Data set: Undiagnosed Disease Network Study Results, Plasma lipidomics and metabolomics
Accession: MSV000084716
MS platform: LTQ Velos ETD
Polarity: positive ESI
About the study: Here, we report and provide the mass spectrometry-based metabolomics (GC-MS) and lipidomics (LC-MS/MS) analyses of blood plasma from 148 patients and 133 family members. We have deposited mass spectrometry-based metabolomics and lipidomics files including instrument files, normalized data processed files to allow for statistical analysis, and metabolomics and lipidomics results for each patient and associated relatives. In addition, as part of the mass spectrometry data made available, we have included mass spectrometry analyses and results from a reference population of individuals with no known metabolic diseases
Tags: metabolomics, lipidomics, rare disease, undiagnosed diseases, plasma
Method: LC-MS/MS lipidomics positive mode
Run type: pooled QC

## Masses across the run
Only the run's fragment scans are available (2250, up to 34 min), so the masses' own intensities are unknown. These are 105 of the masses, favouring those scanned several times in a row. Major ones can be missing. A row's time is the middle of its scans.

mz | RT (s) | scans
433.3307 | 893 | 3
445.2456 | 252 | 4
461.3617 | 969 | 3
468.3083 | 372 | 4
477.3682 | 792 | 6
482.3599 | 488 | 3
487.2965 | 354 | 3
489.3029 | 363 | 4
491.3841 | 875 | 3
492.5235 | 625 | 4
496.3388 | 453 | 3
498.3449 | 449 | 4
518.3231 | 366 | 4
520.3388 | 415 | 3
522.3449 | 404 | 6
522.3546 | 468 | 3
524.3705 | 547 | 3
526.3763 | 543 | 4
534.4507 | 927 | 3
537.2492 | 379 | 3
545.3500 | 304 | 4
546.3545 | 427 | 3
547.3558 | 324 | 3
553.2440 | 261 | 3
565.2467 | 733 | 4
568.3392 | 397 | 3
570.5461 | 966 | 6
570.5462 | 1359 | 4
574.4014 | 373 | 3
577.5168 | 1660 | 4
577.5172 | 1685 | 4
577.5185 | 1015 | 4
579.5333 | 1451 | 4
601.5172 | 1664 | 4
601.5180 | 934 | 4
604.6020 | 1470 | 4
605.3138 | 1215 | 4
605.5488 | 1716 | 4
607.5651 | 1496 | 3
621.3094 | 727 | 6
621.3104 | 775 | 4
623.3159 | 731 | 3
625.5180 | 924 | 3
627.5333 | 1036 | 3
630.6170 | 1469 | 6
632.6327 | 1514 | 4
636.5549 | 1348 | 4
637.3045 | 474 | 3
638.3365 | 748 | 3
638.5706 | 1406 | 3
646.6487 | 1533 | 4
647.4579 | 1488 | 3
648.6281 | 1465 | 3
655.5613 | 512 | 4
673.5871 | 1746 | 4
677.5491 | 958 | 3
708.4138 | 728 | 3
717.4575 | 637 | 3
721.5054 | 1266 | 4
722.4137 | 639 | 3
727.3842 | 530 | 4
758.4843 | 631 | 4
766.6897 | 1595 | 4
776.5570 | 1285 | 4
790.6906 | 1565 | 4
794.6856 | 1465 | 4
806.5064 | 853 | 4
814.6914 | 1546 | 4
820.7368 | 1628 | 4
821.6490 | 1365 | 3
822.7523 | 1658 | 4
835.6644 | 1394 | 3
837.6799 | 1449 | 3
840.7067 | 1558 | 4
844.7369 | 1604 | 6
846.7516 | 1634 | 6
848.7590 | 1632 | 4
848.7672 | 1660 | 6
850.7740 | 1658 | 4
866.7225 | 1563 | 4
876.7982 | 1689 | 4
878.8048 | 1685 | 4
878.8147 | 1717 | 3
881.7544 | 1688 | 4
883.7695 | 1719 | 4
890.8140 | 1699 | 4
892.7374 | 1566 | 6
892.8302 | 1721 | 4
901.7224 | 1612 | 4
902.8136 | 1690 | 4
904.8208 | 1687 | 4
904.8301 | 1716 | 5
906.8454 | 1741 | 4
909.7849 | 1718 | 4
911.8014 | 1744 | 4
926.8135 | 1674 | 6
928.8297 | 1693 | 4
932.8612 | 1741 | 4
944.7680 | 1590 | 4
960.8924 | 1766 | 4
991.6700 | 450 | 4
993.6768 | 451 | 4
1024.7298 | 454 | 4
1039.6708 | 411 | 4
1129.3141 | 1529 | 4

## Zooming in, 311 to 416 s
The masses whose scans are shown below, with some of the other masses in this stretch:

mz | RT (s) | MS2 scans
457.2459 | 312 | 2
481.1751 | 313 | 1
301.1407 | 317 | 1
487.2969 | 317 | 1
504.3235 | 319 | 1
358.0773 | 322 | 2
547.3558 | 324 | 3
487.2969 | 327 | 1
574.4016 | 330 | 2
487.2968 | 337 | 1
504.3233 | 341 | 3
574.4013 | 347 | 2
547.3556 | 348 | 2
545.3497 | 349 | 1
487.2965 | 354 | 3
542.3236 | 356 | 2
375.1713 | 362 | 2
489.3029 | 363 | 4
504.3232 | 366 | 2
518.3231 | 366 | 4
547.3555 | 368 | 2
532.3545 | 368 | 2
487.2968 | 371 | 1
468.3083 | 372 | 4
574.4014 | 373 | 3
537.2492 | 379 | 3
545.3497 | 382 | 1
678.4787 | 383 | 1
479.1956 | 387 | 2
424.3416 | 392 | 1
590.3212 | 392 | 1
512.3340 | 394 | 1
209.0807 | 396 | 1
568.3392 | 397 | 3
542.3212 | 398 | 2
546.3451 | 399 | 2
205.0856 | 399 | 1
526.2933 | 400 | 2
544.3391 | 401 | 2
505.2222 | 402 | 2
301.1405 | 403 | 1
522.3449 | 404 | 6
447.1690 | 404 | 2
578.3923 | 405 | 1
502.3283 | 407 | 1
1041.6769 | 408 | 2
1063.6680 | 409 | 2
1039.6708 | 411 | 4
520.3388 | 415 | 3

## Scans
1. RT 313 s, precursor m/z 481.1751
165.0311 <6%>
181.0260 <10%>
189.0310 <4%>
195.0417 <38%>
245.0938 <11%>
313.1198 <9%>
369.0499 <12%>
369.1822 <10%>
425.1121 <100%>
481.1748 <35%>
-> Mass differences fit C4H8 to 425.1121. Candidate ion formulas, none certain: C20H35O9P2+ 0.15. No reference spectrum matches.

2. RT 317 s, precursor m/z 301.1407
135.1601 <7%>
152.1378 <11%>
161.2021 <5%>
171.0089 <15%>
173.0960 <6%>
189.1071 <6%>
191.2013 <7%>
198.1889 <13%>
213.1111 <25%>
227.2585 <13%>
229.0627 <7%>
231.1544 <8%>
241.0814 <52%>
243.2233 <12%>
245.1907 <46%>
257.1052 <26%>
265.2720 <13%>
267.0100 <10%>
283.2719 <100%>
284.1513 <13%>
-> Composition C16H22NaO4+; not identified further. Another ion of the same compound would help confirm this.

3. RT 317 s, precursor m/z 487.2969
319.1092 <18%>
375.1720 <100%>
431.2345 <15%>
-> Tentatively CC(C)(C)c1cc2c(c(C(C)(C)C)c1)OP(=O)(O)Oc1c(cc(C(C)(C)C)cc1C(C)(C)C)C2 (C29H43O4P, [M+H]+).
Candidates for C29H43O4P [M+H]+, with the chance of each:
  54% CC(C)(C)c1cc2c(c(C(C)(C)C)c1)OP(=O)(O)Oc1c(cc(C(C)(C)C)cc1C(C)(C)C)C2
  4% CC(C)(C)c1ccc2c(C(C)(C)C)c1Cc1c(C(C)(C)C)ccc(c1C(C)(C)C)OP(=O)(O)O2
  4% COP1(=O)Oc2c(cc(C(C)(C)C)cc2C(C)(C)C)-c2cc(C(C)(C)C)cc(C(C)(C)C)c2O1
  4% CC(C)(C)c1cc2c(c(C(C)(C)C)c1)Cc1c(cc(C(C)(C)C)cc1C(C)(C)C)OP(=O)(O)O2
  34% not listed
Fragment ions:
  319.1092 C17H20O4P+ (C12H24 lost)
  375.1720 C21H28O4P+ (C8H16 lost)
  431.2345 C25H36O4P+ (C4H8 lost)

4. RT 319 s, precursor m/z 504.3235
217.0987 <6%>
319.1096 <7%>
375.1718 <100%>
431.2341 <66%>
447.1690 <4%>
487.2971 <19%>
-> Comes out with scan 3, and together they fit one molecule, C29H43O4P, as [M+H]+ there and [M+NH4]+ here. So this ion is probably C29H47NO4P+.
Candidates for C29H43O4P [M+NH4]+, with the chance of each:
  47% CC(C)(C)c1cc2c(c(C(C)(C)C)c1)OP(=O)(O)Oc1c(cc(C(C)(C)C)cc1C(C)(C)C)C2
  53% not listed
Fragment ions:
  217.0987 C10H18O3P+
  319.1096 C17H20O4P+ (C12H27N lost)
  375.1718 C21H28O4P+ (C8H19N lost)
  431.2341 C25H36O4P+ (C4H11N lost)
  487.2971 C29H44O4P+ (NH3 lost)

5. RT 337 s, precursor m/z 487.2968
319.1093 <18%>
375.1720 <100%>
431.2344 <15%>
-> Tentatively CC(C)(C)c1cc2c(c(C(C)(C)C)c1)OP(=O)(O)Oc1c(cc(C(C)(C)C)cc1C(C)(C)C)C2 (C29H43O4P, [M+H]+).
Candidates for C29H43O4P [M+H]+, with the chance of each:
  54% CC(C)(C)c1cc2c(c(C(C)(C)C)c1)OP(=O)(O)Oc1c(cc(C(C)(C)C)cc1C(C)(C)C)C2
  4% CC(C)(C)c1ccc2c(C(C)(C)C)c1Cc1c(C(C)(C)C)ccc(c1C(C)(C)C)OP(=O)(O)O2
  4% COP1(=O)Oc2c(cc(C(C)(C)C)cc2C(C)(C)C)-c2cc(C(C)(C)C)cc(C(C)(C)C)c2O1
  4% CC(C)(C)c1cc2c(c(C(C)(C)C)c1)Cc1c(cc(C(C)(C)C)cc1C(C)(C)C)OP(=O)(O)O2
  34% not listed
Fragment ions:
  319.1093 C17H20O4P+ (C12H24 lost)
  375.1720 C21H28O4P+ (C8H16 lost)
  431.2344 C25H36O4P+ (C4H8 lost)

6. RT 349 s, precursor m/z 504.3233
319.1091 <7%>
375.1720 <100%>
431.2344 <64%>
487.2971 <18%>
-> This mass peaks at the same time as that of scan 5, and the two masses fit one molecule, C29H43O4P, as [M+H]+ there and [M+NH4]+ here. That would make the ion C29H47NO4P+.
Candidates for C29H43O4P [M+NH4]+, with the chance of each:
  47% CC(C)(C)c1cc2c(c(C(C)(C)C)c1)OP(=O)(O)Oc1c(cc(C(C)(C)C)cc1C(C)(C)C)C2
  53% not listed
Fragment ions:
  319.1091 C17H20O4P+ (C12H27N lost)
  375.1720 C21H28O4P+ (C8H19N lost)
  431.2344 C25H36O4P+ (C4H11N lost)
  487.2971 C29H44O4P+ (NH3 lost)

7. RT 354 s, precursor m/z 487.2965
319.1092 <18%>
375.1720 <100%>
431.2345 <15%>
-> Tentatively CC(C)(C)c1cc2c(c(C(C)(C)C)c1)OP(=O)(O)Oc1c(cc(C(C)(C)C)cc1C(C)(C)C)C2 (C29H43O4P, [M+H]+).
Candidates for C29H43O4P [M+H]+, with the chance of each:
  54% CC(C)(C)c1cc2c(c(C(C)(C)C)c1)OP(=O)(O)Oc1c(cc(C(C)(C)C)cc1C(C)(C)C)C2
  4% CC(C)(C)c1ccc2c(C(C)(C)C)c1Cc1c(C(C)(C)C)ccc(c1C(C)(C)C)OP(=O)(O)O2
  4% COP1(=O)Oc2c(cc(C(C)(C)C)cc2C(C)(C)C)-c2cc(C(C)(C)C)cc(C(C)(C)C)c2O1
  4% CC(C)(C)c1cc2c(c(C(C)(C)C)c1)Cc1c(cc(C(C)(C)C)cc1C(C)(C)C)OP(=O)(O)O2
  34% not listed
Fragment ions:
  319.1092 C17H20O4P+ (C12H24 lost)
  375.1720 C21H28O4P+ (C8H16 lost)
  431.2345 C25H36O4P+ (C4H8 lost)

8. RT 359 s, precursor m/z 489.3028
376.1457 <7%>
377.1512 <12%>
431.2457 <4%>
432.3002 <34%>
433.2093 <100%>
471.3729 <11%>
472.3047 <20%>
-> Best ion formula, uncertain: C29H44O4P+. What was isolated is the M+2 isotope of that ion.

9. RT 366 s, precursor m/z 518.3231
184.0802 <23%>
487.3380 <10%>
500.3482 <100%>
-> Composition C26H49NO7P+; not identified further. This scan alone may not settle the call. Some main peaks are unassigned, so the spectrum may be mixed.

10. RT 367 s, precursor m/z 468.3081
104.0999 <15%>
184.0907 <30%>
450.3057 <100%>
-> Composition C22H47NO7P+; not identified further. This scan alone may not settle the call. Some main peaks are unassigned, so the spectrum may be mixed.

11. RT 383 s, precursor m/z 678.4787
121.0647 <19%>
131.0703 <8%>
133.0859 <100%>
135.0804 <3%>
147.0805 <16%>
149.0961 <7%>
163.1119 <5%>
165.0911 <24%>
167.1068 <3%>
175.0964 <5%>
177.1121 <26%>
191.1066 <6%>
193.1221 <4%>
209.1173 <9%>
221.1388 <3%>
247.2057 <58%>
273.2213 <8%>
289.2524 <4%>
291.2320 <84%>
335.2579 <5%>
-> Tentatively CCCCCCCCCc1ccc(OCCOCCOCCOCCOCCOCCOCCOCCOCCOCCO)cc1 or a related isomer (C35H64O11, [M+NH4]+).
Candidates for C35H64O11 [M+NH4]+, with the chance of each:
  34% CCCCCCCCCc1ccc(OCCOCCOCCOCCOCCOCCOCCOCCOCCOCCO)cc1
  6% CC(C)CC(C)CC(C)c1ccc(OCCOCCOCCOCCOCCOCCOCCOCCOCCOCCO)cc1
  6% CCC(C)CCC(CC)c1ccc(OCCOCCOCCOCCOCCOCCOCCOCCOCCOCCO)cc1
  4% CCCCCCC(C)(C)c1ccc(OCCOCCOCCOCCOCCOCCOCCOCCOCCOCCO)cc1
  3% CC(C)CCCCCCc1ccc(OCCOCCOCCOCCOCCOCCOCCOCCOCCOCCO)cc1
  47% not listed
Fragment ions:
  121.0647 C8H9O+
  131.0703 C6H11O3+
  133.0859 C6H13O3+
  147.0805 C10H11O+
  149.0961 C10H13O+
  163.1119 C11H15O+
  165.0911 C10H13O2+
  175.0964 C8H15O4+
  177.1121 C8H17O4+
  191.1066 C12H15O2+
  209.1173 C12H17O3+
  247.2057 C17H27O+
  273.2213 C19H29O+
  291.2320 C19H31O2+
  335.2579 C21H35O3+

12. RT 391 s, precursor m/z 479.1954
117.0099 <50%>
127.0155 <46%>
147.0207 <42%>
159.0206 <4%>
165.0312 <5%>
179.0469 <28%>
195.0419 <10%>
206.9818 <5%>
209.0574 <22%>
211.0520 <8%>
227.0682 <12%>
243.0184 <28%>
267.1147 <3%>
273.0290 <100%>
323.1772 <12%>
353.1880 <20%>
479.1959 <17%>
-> C21H37O8P2+; most likely C21H36O8P2 as [M+H]+. No structure assigned.
Candidates for C21H36O8P2 [M+H]+, with the chance of each:
  13% COP(=O)(OC)OCC1(CO)COP(Oc2ccc(C(C)(C)C)cc2C(C)(C)C)OC1 (in silico)
  87% not listed
Fragment ions:
  127.0155 C2H8O4P+
  147.0207 C5H8O3P+
  165.0312 C5H10O4P+
  179.0469 C6H12O4P+
  195.0419 C6H12O5P+
  206.9818 C2H9O7P2+
  209.0574 C7H14O5P+
  211.0520 C10H12O3P+
  243.0184 C6H13O6P2+
  273.0290 C7H15O7P2+
  323.1772 C18H28O3P+ (C3H9O5P lost)
  353.1880 C19H30O4P+ (C2H7O4P lost)
  479.1959 precursor

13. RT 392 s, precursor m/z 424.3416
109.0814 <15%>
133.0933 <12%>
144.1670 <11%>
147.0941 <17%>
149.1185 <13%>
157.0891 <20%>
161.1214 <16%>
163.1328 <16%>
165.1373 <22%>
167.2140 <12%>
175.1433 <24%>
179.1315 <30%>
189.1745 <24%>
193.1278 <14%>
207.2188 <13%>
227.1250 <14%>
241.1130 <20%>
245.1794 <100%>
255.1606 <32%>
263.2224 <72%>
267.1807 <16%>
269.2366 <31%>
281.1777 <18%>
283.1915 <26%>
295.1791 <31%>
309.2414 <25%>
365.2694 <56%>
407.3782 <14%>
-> Best ion formula, uncertain: C25H46NO4+. This scan alone may not settle the call.

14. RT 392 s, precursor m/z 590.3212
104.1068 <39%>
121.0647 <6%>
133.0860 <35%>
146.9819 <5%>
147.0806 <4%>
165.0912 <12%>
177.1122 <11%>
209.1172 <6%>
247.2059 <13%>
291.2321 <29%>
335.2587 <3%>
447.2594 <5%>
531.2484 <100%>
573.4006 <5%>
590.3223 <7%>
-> A weak lead: LPC 22:6, C30H50NO7P, [M+Na]+.
Fragment ions:
  104.1068 C5H14NO+
  121.0647 C8H9O+
  146.9819 C2H5NaO4P+
  165.0912 C10H13O2+
  209.1172 C12H17O3+
  247.2059 C17H27O+
  291.2321 C19H31O2+
  531.2484 C27H41NaO7P+ (C3H9N lost)
  590.3223 precursor

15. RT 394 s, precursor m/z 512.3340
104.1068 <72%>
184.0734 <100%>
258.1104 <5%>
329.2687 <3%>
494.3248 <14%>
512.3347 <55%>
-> A weak lead: LPC 16:0;O, C24H50NO8P, [M+H]+.
Fragment ions:
  104.1068 C5H14NO+
  184.0734 C5H15NO4P+
  258.1104 C8H21NO6P+
  494.3248 C24H49NO7P+ (H2O lost)
  512.3347 precursor

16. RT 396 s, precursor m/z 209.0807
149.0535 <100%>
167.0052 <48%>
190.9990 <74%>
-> Best ion formula, uncertain: C11H13O4+. Some main peaks are unassigned, so the spectrum may be mixed.

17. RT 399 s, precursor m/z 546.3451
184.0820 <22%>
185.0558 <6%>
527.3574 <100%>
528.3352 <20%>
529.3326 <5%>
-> Best ion formula, uncertain: C28H51NO7P+. What was isolated is the M+2 isotope of that ion.

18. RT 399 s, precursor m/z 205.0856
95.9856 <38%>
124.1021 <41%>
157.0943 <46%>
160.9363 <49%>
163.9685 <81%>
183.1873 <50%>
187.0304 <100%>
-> Best ion formula, uncertain: C12H13O3+. This scan alone may not settle the call.

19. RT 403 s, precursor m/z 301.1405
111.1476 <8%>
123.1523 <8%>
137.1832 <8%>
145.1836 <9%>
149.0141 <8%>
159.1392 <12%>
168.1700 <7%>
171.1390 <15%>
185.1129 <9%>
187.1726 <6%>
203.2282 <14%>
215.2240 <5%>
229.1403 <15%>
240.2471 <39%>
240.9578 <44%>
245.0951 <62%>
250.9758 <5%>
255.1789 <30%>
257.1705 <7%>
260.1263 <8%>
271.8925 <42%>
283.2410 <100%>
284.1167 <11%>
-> Best ion formula, uncertain: C16H22NaO4+. This scan alone may not settle the call.

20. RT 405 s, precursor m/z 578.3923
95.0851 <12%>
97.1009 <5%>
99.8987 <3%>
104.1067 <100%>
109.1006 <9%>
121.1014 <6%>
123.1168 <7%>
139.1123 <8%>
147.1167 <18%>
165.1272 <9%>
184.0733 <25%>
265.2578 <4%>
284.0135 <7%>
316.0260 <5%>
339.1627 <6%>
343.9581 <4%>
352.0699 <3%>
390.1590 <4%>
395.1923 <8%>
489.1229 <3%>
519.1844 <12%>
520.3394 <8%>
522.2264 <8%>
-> Low-mass fragments fit 147.1167 C11H15+, 139.1123 C9H15O+, 123.1168 C9H15+, 121.1014 C9H13+, 109.1006 C8H13+, 104.1067 C5H14NO+, 97.1009 C7H13+, 95.0851 C7H11+. Possible markers: 104.1067 (choline). Formula: undetermined. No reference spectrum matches.

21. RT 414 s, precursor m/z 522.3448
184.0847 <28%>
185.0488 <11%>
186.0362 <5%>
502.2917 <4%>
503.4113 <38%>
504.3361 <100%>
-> Composition C26H51NO7P+; not identified further. What was isolated is the M+2 isotope of that ion.

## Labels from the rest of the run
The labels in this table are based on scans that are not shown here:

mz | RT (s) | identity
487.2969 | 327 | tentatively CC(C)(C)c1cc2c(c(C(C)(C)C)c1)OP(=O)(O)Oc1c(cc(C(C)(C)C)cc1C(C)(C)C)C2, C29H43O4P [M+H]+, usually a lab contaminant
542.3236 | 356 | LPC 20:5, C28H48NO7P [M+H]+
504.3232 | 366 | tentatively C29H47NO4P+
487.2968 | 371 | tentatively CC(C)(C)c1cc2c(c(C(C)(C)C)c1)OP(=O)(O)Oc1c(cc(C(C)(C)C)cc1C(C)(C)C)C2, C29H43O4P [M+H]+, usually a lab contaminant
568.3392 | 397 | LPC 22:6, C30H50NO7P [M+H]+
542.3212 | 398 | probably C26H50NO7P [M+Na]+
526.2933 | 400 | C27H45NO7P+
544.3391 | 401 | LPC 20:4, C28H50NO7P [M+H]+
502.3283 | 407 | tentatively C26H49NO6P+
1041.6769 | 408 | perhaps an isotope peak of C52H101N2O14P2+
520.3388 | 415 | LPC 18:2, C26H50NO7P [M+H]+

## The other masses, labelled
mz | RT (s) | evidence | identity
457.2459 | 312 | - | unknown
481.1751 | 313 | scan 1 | unknown
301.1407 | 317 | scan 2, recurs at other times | probably C16H22NaO4+ (perhaps background, or a peak's tail)
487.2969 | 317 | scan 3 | tentatively CC(C)(C)c1cc2c(c(C(C)(C)C)c1)OP(=O)(O)Oc1c(cc(C(C)(C)C)cc1C(C)(C)C)C2, C29H43O4P [M+H]+, usually a lab contaminant
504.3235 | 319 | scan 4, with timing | probably [M+NH4]+ of the molecule that gives 487.2969 (C29H43O4P), usually a lab contaminant
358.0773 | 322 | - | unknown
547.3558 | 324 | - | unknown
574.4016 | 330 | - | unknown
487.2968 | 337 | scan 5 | tentatively CC(C)(C)c1cc2c(c(C(C)(C)C)c1)OP(=O)(O)Oc1c(cc(C(C)(C)C)cc1C(C)(C)C)C2, C29H43O4P [M+H]+, usually a lab contaminant
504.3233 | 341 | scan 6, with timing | probably [M+NH4]+ of the molecule that gives 487.2968 (C29H43O4P), usually a lab contaminant
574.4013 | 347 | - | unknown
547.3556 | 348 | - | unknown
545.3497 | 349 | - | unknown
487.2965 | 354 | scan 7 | tentatively CC(C)(C)c1cc2c(c(C(C)(C)C)c1)OP(=O)(O)Oc1c(cc(C(C)(C)C)cc1C(C)(C)C)C2, C29H43O4P [M+H]+, usually a lab contaminant
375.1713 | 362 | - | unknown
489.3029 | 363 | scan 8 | perhaps an isotope peak of C29H44O4P+
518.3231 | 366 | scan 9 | probably C26H49NO7P+ (the spectrum may be mixed)
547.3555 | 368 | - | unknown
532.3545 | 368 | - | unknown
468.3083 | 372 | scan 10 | probably C22H47NO7P+ (the spectrum may be mixed)
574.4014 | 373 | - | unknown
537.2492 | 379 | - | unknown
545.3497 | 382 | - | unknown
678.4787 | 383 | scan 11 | tentatively CCCCCCCCCc1ccc(OCCOCCOCCOCCOCCOCCOCCOCCOCCOCCO)cc1 or an isomer, C35H64O11 [M+NH4]+, usually a lab contaminant
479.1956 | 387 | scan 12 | probably C21H36O8P2 [M+H]+
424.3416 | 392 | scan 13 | tentatively C25H46NO4+
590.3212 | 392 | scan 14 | tentatively LPC 22:6, C30H50NO7P [M+Na]+
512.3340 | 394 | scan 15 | tentatively LPC 16:0;O, C24H50NO8P [M+H]+
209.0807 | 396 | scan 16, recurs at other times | tentatively C11H13O4+ (the spectrum may be mixed) (perhaps background, or a peak's tail)
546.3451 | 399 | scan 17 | perhaps an isotope peak of C28H51NO7P+
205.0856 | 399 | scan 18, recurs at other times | tentatively C12H13O3+ (perhaps background, or a peak's tail)
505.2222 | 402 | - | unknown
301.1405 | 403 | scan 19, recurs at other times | tentatively C16H22NaO4+ (perhaps background, or a peak's tail)
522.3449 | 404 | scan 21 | perhaps an isotope peak of C26H51NO7P+
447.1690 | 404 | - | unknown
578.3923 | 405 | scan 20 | unknown
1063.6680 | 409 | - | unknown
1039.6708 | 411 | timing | probably [2M+H]+ of the molecule that gives 520.3388 (LPC 18:2)

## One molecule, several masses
- At 317 s, 2 masses probably come from one molecule, tentatively CC(C)(C)c1cc2c(c(C(C)(C)C)c1)OP(=O)(O)Oc1c(cc(C(C)(C)C)cc1C(C)(C)C)C2 (C29H43O4P), usually a lab contaminant: 487.2969 [M+H]+ and 504.3235 [M+NH4]+.
- At 337 s, 2 masses probably come from one molecule, tentatively CC(C)(C)c1cc2c(c(C(C)(C)C)c1)OP(=O)(O)Oc1c(cc(C(C)(C)C)cc1C(C)(C)C)C2 (C29H43O4P), usually a lab contaminant: 487.2968 [M+H]+ and 504.3233 [M+NH4]+.
- At 415 s, 2 masses probably come from one molecule, LPC 18:2 (C26H50NO7P): 520.3388 [M+H]+ and 1039.6708 [2M+H]+.